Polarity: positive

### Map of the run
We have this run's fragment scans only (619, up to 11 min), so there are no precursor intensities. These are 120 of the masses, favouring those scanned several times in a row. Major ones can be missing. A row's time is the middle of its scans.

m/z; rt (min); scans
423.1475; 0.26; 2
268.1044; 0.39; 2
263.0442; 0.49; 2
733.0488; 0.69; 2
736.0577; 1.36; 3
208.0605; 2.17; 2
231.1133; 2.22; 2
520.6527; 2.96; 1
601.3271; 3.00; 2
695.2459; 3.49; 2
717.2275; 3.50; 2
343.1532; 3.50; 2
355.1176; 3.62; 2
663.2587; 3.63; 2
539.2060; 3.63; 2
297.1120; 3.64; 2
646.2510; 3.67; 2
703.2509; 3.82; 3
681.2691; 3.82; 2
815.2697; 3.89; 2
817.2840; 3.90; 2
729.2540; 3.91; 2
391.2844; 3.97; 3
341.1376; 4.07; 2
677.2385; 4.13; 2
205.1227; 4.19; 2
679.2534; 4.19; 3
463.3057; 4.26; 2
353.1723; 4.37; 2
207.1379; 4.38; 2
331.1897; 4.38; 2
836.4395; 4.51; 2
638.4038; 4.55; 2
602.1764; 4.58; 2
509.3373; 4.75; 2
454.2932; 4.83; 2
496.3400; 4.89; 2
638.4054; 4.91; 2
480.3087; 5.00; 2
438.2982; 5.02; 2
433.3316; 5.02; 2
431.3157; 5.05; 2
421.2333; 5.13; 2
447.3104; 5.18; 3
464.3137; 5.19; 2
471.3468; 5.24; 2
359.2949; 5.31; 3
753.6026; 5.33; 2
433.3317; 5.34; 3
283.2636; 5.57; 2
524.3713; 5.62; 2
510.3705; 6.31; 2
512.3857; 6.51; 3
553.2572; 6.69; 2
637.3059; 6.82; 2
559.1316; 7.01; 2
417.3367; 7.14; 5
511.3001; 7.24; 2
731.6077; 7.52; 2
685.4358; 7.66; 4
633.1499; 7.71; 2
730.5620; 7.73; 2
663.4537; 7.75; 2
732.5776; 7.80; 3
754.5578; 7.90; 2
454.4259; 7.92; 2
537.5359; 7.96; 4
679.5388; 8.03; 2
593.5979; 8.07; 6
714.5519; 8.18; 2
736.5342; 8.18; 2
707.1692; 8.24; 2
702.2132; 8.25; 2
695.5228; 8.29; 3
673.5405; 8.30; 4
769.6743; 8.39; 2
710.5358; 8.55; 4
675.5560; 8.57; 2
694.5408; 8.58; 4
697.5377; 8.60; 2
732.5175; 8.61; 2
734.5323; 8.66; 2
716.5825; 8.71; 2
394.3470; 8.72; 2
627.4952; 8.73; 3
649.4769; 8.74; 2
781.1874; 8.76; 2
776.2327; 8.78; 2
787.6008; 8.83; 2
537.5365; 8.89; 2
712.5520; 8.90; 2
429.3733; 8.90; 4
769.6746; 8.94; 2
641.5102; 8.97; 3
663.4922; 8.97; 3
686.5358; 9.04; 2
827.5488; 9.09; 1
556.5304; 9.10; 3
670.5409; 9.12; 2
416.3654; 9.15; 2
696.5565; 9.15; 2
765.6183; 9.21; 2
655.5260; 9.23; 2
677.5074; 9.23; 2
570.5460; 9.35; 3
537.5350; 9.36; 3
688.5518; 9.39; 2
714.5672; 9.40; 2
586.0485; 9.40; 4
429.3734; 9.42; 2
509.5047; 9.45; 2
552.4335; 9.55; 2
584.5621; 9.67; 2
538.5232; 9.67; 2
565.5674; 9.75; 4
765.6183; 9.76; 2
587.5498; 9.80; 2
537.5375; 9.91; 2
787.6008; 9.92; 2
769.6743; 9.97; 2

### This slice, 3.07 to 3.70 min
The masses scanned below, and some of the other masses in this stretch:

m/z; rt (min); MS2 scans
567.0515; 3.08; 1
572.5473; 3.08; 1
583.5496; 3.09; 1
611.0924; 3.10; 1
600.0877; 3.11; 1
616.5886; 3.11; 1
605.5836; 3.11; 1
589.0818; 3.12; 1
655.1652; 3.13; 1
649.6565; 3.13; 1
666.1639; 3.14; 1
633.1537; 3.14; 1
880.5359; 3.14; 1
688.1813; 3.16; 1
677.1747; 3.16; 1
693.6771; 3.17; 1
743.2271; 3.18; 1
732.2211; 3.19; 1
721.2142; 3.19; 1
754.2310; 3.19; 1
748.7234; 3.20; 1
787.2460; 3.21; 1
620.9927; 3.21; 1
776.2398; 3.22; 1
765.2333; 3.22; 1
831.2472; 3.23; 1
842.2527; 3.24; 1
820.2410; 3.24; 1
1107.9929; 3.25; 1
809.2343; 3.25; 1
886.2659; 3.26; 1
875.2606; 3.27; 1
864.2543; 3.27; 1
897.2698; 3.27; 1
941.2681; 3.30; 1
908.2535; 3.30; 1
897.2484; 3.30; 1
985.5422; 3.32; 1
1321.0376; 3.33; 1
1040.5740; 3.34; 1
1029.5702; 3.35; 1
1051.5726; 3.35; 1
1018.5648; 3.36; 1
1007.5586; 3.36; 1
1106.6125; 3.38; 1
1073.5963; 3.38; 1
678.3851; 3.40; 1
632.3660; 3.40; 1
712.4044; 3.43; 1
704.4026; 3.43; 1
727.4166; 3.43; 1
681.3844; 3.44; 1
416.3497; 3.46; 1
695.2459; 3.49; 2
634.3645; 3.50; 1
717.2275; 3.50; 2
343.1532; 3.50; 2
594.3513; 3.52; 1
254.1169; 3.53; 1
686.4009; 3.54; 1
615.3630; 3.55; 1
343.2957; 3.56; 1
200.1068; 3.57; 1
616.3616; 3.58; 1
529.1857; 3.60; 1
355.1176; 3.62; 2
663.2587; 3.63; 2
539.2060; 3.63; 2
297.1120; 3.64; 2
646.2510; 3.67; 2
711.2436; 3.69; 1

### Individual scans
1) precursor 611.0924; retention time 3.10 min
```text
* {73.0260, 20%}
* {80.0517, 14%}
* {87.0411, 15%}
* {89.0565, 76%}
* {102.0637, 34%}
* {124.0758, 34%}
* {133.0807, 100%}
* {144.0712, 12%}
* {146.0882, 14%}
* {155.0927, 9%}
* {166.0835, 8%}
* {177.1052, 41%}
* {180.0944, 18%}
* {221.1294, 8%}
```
By mass alone: 155.0927 C6H11N4O+, 124.0758 C7H10NO+.

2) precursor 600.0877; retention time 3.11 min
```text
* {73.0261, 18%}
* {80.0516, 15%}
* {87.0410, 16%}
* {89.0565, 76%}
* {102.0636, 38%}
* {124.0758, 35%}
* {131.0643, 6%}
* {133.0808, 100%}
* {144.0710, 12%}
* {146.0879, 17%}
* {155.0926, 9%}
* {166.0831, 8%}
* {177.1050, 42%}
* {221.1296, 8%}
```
By mass alone: 155.0926 C6H11N4O+, 124.0758 C7H10NO+.

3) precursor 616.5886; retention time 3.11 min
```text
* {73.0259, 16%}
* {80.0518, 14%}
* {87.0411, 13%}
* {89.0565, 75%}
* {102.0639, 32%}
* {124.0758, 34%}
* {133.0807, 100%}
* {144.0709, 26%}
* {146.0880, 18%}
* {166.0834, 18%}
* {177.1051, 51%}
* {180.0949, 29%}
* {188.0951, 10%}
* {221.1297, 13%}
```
By mass alone: 124.0758 C7H10NO+.

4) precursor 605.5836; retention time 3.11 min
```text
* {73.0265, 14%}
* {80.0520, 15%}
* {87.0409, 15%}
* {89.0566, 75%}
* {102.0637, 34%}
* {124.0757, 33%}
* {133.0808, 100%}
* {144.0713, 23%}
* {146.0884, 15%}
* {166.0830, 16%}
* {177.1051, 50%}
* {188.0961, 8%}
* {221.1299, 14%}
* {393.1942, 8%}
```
By mass alone: 124.0757 C7H10NO+.

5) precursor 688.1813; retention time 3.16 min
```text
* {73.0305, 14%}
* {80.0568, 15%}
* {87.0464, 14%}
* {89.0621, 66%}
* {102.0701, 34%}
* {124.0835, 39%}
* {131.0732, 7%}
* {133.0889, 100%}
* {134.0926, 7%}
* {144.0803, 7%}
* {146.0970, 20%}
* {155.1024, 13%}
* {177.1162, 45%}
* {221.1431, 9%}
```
By mass alone: 146.0970 C10H12N+, 144.0803 C10H10N+.

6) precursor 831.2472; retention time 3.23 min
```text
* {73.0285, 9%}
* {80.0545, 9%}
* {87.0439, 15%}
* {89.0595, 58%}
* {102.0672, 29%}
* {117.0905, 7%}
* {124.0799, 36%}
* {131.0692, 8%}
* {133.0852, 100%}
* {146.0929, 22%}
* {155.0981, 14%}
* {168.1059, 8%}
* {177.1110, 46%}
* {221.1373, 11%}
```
By mass alone: 89.0595 C4H9O2+, 87.0439 C4H7O2+, 73.0285 C3H5O2+. Commonly read as 89.0595 (polyethylene glycol unit), though other structures fit.

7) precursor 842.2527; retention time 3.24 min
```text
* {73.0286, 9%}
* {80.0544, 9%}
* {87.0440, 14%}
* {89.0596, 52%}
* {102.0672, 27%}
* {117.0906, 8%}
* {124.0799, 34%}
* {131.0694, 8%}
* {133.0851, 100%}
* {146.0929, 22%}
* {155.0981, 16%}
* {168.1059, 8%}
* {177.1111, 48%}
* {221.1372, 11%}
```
By mass alone: 89.0596 C4H9O2+, 87.0440 C4H7O2+, 73.0286 C3H5O2+. Commonly read as 89.0596 (polyethylene glycol unit), though other structures fit.

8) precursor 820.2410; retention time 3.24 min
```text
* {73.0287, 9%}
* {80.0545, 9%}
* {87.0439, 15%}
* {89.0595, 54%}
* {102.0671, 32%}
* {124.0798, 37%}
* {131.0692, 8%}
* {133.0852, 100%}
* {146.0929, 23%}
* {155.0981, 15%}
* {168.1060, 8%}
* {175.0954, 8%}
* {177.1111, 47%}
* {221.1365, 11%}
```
By mass alone: 89.0595 C4H9O2+, 87.0439 C4H7O2+, 73.0287 C3H5O2+. Commonly read as 89.0595 (polyethylene glycol unit), though other structures fit.

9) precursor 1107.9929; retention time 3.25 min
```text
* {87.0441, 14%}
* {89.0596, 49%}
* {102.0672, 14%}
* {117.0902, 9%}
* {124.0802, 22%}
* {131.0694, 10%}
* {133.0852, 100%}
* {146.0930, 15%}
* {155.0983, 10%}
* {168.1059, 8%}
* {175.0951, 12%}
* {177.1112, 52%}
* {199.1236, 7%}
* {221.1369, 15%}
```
By mass alone: 89.0596 C4H9O2+, 87.0441 C4H7O2+. Commonly read as 89.0596 (polyethylene glycol unit), though other structures fit.

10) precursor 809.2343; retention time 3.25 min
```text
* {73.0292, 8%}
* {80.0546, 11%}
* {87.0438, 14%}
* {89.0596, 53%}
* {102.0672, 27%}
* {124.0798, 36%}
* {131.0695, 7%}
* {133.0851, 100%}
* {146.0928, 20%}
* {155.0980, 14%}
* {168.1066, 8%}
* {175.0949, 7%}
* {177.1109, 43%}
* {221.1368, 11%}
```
By mass alone: 89.0596 C4H9O2+, 87.0438 C4H7O2+. Commonly read as 89.0596 (polyethylene glycol unit), though other structures fit.

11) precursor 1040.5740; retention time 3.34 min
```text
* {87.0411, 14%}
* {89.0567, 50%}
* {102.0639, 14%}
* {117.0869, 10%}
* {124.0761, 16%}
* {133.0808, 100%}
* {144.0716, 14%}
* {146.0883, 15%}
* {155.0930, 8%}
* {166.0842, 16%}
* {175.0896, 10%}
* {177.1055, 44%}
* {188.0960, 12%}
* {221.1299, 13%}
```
By mass alone: 155.0930 C6H11N4O+, 124.0761 C7H10NO+.

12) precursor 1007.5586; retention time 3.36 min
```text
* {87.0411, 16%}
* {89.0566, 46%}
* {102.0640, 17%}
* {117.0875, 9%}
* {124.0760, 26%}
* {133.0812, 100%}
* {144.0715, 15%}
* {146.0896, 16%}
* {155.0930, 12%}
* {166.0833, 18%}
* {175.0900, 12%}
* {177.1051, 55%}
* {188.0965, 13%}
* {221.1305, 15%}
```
By mass alone: 155.0930 C6H11N4O+, 124.0760 C7H10NO+.

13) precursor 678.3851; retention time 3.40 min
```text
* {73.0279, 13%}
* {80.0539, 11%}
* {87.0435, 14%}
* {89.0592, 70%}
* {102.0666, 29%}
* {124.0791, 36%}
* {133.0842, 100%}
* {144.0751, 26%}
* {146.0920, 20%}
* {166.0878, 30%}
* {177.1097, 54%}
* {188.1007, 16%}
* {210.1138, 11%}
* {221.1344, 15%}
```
By mass alone: 146.0920 C5H12N3O2+, 102.0666 C3H8N3O+, 89.0592 C4H9O2+, 87.0435 C4H7O2+, 73.0279 C3H5O2+. Commonly read as 89.0592 (polyethylene glycol unit), though other structures fit.

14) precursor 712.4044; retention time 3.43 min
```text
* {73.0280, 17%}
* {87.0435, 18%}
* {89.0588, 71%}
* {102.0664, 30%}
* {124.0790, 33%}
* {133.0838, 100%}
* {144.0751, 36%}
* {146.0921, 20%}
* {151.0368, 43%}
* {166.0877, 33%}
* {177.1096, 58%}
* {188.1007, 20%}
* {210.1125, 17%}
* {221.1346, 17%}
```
By mass alone: 146.0921 C5H12N3O2+, 102.0664 C3H8N3O+, 87.0435 C4H7O2+, 73.0280 C3H5O2+.

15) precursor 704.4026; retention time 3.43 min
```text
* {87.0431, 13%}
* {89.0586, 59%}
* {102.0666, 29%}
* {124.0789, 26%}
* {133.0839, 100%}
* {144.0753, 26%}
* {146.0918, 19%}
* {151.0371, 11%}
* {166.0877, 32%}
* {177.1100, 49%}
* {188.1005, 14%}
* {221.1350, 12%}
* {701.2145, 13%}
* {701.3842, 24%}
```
By mass alone: 102.0666 C3H8N3O+.

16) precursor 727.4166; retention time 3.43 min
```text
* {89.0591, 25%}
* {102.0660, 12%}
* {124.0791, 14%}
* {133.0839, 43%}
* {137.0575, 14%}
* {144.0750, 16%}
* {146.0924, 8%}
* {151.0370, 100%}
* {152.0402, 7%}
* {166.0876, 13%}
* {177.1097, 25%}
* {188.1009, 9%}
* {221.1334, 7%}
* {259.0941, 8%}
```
By mass alone: 146.0924 C5H12N3O2+, 102.0660 C3H8N3O+.

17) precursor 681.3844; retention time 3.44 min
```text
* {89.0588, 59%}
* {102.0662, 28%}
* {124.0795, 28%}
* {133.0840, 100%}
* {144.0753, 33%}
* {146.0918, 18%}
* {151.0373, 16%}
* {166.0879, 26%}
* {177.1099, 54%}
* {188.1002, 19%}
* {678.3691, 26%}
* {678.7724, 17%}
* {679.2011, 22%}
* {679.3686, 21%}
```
By mass alone: 102.0662 C3H8N3O+.

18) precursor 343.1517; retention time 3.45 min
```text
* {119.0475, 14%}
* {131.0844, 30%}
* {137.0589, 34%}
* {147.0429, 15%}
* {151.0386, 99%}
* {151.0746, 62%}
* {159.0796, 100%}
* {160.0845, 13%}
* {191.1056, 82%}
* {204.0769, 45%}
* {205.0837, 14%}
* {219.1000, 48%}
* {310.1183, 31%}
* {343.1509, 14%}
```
Unassigned.

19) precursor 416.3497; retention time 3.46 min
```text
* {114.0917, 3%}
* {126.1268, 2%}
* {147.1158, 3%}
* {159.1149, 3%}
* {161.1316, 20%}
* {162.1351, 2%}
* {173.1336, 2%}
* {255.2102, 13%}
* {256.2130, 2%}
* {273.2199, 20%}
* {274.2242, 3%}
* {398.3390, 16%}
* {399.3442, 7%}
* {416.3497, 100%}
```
Neutral losses: H2O to 398.3390. By mass alone: 114.0917 C6H12NO+.

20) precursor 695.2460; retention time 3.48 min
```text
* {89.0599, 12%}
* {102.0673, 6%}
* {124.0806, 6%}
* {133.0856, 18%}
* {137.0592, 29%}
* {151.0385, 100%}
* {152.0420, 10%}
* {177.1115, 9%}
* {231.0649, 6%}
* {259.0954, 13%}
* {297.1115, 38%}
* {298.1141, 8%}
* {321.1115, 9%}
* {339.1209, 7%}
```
By mass alone: 89.0599 C4H9O2+.

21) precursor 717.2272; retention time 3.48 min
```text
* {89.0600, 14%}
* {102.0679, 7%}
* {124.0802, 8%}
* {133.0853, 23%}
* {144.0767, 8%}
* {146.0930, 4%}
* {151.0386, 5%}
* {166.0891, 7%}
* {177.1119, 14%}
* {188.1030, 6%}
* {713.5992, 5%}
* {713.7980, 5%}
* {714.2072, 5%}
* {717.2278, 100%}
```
By mass alone: 144.0767 C5H10N3O2+, 89.0600 C4H9O2+. Commonly read as 89.0600 (polyethylene glycol unit), though other structures fit.

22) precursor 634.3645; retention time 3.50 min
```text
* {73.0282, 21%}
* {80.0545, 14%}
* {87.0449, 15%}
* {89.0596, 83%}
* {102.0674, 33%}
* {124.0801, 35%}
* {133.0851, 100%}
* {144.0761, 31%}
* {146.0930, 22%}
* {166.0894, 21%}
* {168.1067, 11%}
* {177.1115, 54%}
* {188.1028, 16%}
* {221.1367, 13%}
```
By mass alone: 89.0596 C4H9O2+, 73.0282 C3H5O2+. Commonly read as 89.0596 (polyethylene glycol unit), though other structures fit.

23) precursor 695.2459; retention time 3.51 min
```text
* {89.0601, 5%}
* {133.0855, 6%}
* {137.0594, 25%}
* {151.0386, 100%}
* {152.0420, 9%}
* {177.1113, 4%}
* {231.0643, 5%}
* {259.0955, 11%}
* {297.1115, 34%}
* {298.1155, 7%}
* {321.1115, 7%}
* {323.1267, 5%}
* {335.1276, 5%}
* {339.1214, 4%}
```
Tentative composition C40H39O11+. This scan alone may not settle the call.
Annotated peaks: 137.0594: C8H9O2+; 151.0386: C8H7O3+; 297.1115: C18H17O4+; 321.1115: C20H17O4+; 323.1267: C20H19O4+; 335.1276: C21H19O4+

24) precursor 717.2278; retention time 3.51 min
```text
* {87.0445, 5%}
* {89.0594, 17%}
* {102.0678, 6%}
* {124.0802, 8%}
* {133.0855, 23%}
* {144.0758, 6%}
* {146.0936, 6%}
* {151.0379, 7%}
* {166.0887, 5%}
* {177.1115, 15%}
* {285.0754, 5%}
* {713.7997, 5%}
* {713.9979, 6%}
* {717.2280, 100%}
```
Tentative composition C40H38NaO11+. This ion alone may not settle the call.
Annotated peaks: 87.0445: C4H7O2+; 285.0754: C16H13O5+; 717.2280: C40H38NaO11+ precursor

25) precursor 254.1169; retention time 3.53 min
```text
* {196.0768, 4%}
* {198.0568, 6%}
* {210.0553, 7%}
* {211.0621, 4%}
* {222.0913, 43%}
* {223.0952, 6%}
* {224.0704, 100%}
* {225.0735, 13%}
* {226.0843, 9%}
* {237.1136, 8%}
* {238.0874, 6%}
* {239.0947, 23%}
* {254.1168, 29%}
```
C16H16NO2+; most likely C16H15NO2 as [M+H]+. No structure assigned.
Candidates for C16H15NO2 [M+H]+, with the chance of each: 5,10-dimethoxy-4-methylbenzo[g]quinoline, COc1c2ccccc2c(OC)c2c(C)ccnc12 (0.08); 7-methoxy-9,9-dimethylacridin-2-one, COc1ccc2c(c1)C(C)(C)C1=CC(=O)C=CC1=N2 (0.04); other (0.88)
Annotated peaks: 196.0768: C13H10NO+; 210.0553: C13H8NO2+; 222.0913: C15H12NO+; 224.0704: C14H10NO2+; 238.0874: C15H12NO2+; 239.0947: C15H13NO2+•; 254.1168: C16H16NO2+ precursor

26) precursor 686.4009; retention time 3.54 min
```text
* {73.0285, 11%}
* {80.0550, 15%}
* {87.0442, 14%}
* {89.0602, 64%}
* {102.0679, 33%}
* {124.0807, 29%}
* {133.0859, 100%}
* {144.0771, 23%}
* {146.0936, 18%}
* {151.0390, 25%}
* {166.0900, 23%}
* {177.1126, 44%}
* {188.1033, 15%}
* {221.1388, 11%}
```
By mass alone: 144.0771 C5H10N3O2+, 133.0859 C6H13O3+, 89.0602 C4H9O2+, 87.0442 C4H7O2+, 73.0285 C3H5O2+. Commonly read as 133.0859 (polyethylene glycol unit), 89.0602 (polyethylene glycol unit), though other structures fit.

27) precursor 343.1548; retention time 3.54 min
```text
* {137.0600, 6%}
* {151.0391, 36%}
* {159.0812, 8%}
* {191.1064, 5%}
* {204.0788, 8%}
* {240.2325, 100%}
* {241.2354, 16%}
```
C20H23O5+; most likely C20H22O5 as [M+H]+. No structure assigned. Much of the strong signal is not assigned to this ion.

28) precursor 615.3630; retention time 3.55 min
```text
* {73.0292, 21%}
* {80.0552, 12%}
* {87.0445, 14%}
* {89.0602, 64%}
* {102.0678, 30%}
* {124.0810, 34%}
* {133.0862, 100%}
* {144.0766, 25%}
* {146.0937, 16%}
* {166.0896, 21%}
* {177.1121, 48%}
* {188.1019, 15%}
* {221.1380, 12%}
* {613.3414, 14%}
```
By mass alone: 144.0766 C5H10N3O2+, 133.0862 C6H13O3+, 89.0602 C4H9O2+, 87.0445 C4H7O2+. Commonly read as 133.0862 (polyethylene glycol unit), 89.0602 (polyethylene glycol unit), though other structures fit.

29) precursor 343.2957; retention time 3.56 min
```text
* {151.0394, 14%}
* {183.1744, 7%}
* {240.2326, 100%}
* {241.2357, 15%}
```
The ion is C19H39N2O3+. Class: Carboxylic acids and derivatives.
Annotated peaks: 183.1744: C12H23O+; 240.2326: C15H30NO+

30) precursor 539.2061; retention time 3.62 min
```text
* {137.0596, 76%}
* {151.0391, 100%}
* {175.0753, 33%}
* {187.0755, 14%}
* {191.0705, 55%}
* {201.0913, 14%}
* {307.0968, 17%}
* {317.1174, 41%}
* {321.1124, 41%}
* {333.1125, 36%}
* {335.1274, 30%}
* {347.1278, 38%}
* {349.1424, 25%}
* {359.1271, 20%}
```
No annotation.

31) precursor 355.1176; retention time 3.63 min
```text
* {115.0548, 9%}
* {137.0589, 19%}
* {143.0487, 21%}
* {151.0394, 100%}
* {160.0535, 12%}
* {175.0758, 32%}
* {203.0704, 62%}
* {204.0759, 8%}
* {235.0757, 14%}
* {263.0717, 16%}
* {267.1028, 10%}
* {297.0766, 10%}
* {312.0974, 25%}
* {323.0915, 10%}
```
C20H19O6+; most likely C20H18O6 as [M+H]+. No structure assigned.
Candidates for C20H18O6 [M+H]+, with the chance of each: Preussidone, COc1cc(C2=CC(=O)C(C)(c3ccc(O)c(OC)c3)C2=O)ccc1O (0.18); COc1cc(C2Oc3c(OC)cc(C=CC=O)cc3C2C=O)ccc1O (0.08); COc1cc(C=C(C=O)C(C=O)=Cc2ccc(O)c(OC)c2)ccc1O (0.05); COc1cc(-c2oc(-c3ccc(O)c(OC)c3)c(C=O)c2C)ccc1O (in silico) (0.03); other (0.66)
Annotated peaks: 115.0548: C9H7+; 137.0589: C8H9O2+; 143.0487: C10H7O+; 151.0394: C8H7O3+; 175.0758: C11H11O2+; 203.0704: C12H11O3+; 235.0757: C16H11O2+; 267.1028: C17H15O3+; 297.0766: C17H13O5+; 323.0915: C19H15O5+

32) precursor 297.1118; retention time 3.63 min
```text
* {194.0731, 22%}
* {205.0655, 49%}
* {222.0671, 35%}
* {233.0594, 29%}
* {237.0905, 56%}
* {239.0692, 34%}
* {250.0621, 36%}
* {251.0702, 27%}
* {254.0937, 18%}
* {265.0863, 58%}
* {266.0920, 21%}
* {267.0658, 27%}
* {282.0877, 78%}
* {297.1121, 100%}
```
The ion is C18H17O4+.
Annotated peaks: 194.0731: C14H10O+•; 205.0655: C15H9O+; 222.0671: C15H10O2+•; 233.0594: C16H9O2+; 237.0905: C16H13O2+; 250.0621: C16H10O3+•; 251.0702: C16H11O3+; 254.0937: C16H14O3+•; 265.0863: C17H13O3+; 267.0658: C16H11O4+; 282.0877: C17H14O4+•; 297.1121: C18H17O4+ precursor

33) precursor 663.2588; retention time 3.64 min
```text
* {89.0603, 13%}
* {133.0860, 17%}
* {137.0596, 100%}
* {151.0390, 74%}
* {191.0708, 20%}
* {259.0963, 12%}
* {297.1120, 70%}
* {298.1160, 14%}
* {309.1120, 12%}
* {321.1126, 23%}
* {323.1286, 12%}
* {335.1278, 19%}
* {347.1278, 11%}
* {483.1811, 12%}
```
Tentative composition C40H39O9+.
Annotated peaks: 137.0596: C8H9O2+; 151.0390: C8H7O3+; 191.0708: C11H11O3+; 259.0963: C15H15O4+; 297.1120: C18H17O4+; 309.1120: C19H17O4+; 321.1126: C20H17O4+; 323.1286: C20H19O4+; 335.1278: C21H19O4+; 347.1278: C22H19O4+; 483.1811: C30H27O6+

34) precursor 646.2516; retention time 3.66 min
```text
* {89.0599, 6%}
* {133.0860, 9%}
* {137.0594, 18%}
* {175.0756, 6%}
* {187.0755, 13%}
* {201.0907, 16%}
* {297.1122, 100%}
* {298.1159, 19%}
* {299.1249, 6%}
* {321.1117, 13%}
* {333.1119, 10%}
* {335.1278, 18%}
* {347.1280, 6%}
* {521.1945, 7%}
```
By mass alone: 133.0860 C6H13O3+, 89.0599 C4H9O2+.

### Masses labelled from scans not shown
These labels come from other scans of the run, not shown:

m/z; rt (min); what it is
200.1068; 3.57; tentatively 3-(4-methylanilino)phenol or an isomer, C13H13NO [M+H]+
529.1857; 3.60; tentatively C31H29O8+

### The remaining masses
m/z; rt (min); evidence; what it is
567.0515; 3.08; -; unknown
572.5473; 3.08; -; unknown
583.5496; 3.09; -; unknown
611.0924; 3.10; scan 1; unknown
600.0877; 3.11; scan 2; unknown
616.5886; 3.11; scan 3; unknown
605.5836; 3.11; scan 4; unknown
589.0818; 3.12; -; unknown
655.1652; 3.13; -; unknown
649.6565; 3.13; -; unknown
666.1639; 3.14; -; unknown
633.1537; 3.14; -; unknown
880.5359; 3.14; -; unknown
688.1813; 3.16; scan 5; unknown
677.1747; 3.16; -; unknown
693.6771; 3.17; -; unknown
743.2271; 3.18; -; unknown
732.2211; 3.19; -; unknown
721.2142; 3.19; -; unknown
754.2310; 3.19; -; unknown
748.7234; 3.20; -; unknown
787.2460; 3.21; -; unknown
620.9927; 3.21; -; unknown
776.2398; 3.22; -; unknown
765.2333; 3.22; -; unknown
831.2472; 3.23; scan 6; unknown
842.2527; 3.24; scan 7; unknown
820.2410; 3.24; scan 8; unknown
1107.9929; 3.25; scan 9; unknown
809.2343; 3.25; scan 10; unknown
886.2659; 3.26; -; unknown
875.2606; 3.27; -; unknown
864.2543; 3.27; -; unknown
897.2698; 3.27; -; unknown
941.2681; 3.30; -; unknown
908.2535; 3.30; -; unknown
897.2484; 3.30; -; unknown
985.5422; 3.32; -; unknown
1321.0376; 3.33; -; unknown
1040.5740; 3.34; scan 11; unknown
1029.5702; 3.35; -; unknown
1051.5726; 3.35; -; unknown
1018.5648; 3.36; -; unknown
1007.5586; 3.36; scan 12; unknown
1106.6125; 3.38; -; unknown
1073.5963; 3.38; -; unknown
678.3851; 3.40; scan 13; unknown
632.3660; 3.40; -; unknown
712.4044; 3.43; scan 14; unknown
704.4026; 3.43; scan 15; unknown
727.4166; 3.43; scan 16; unknown
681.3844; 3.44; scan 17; unknown
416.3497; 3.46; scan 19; unknown
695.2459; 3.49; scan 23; tentatively C40H39O11+
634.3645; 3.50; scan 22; unknown
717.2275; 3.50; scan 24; tentatively C40H38NaO11+
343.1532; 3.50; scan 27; probably C20H22O5 [M+H]+ (the spectrum may be mixed)
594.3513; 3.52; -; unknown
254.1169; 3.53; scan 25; probably C16H15NO2 [M+H]+
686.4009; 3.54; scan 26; unknown
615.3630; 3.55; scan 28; unknown
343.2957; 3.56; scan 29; C19H39N2O3+
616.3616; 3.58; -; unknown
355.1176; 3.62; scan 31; probably C20H18O6 [M+H]+
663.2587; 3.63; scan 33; tentatively C40H39O9+
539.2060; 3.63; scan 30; unknown
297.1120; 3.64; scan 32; C18H17O4+
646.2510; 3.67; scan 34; unknown
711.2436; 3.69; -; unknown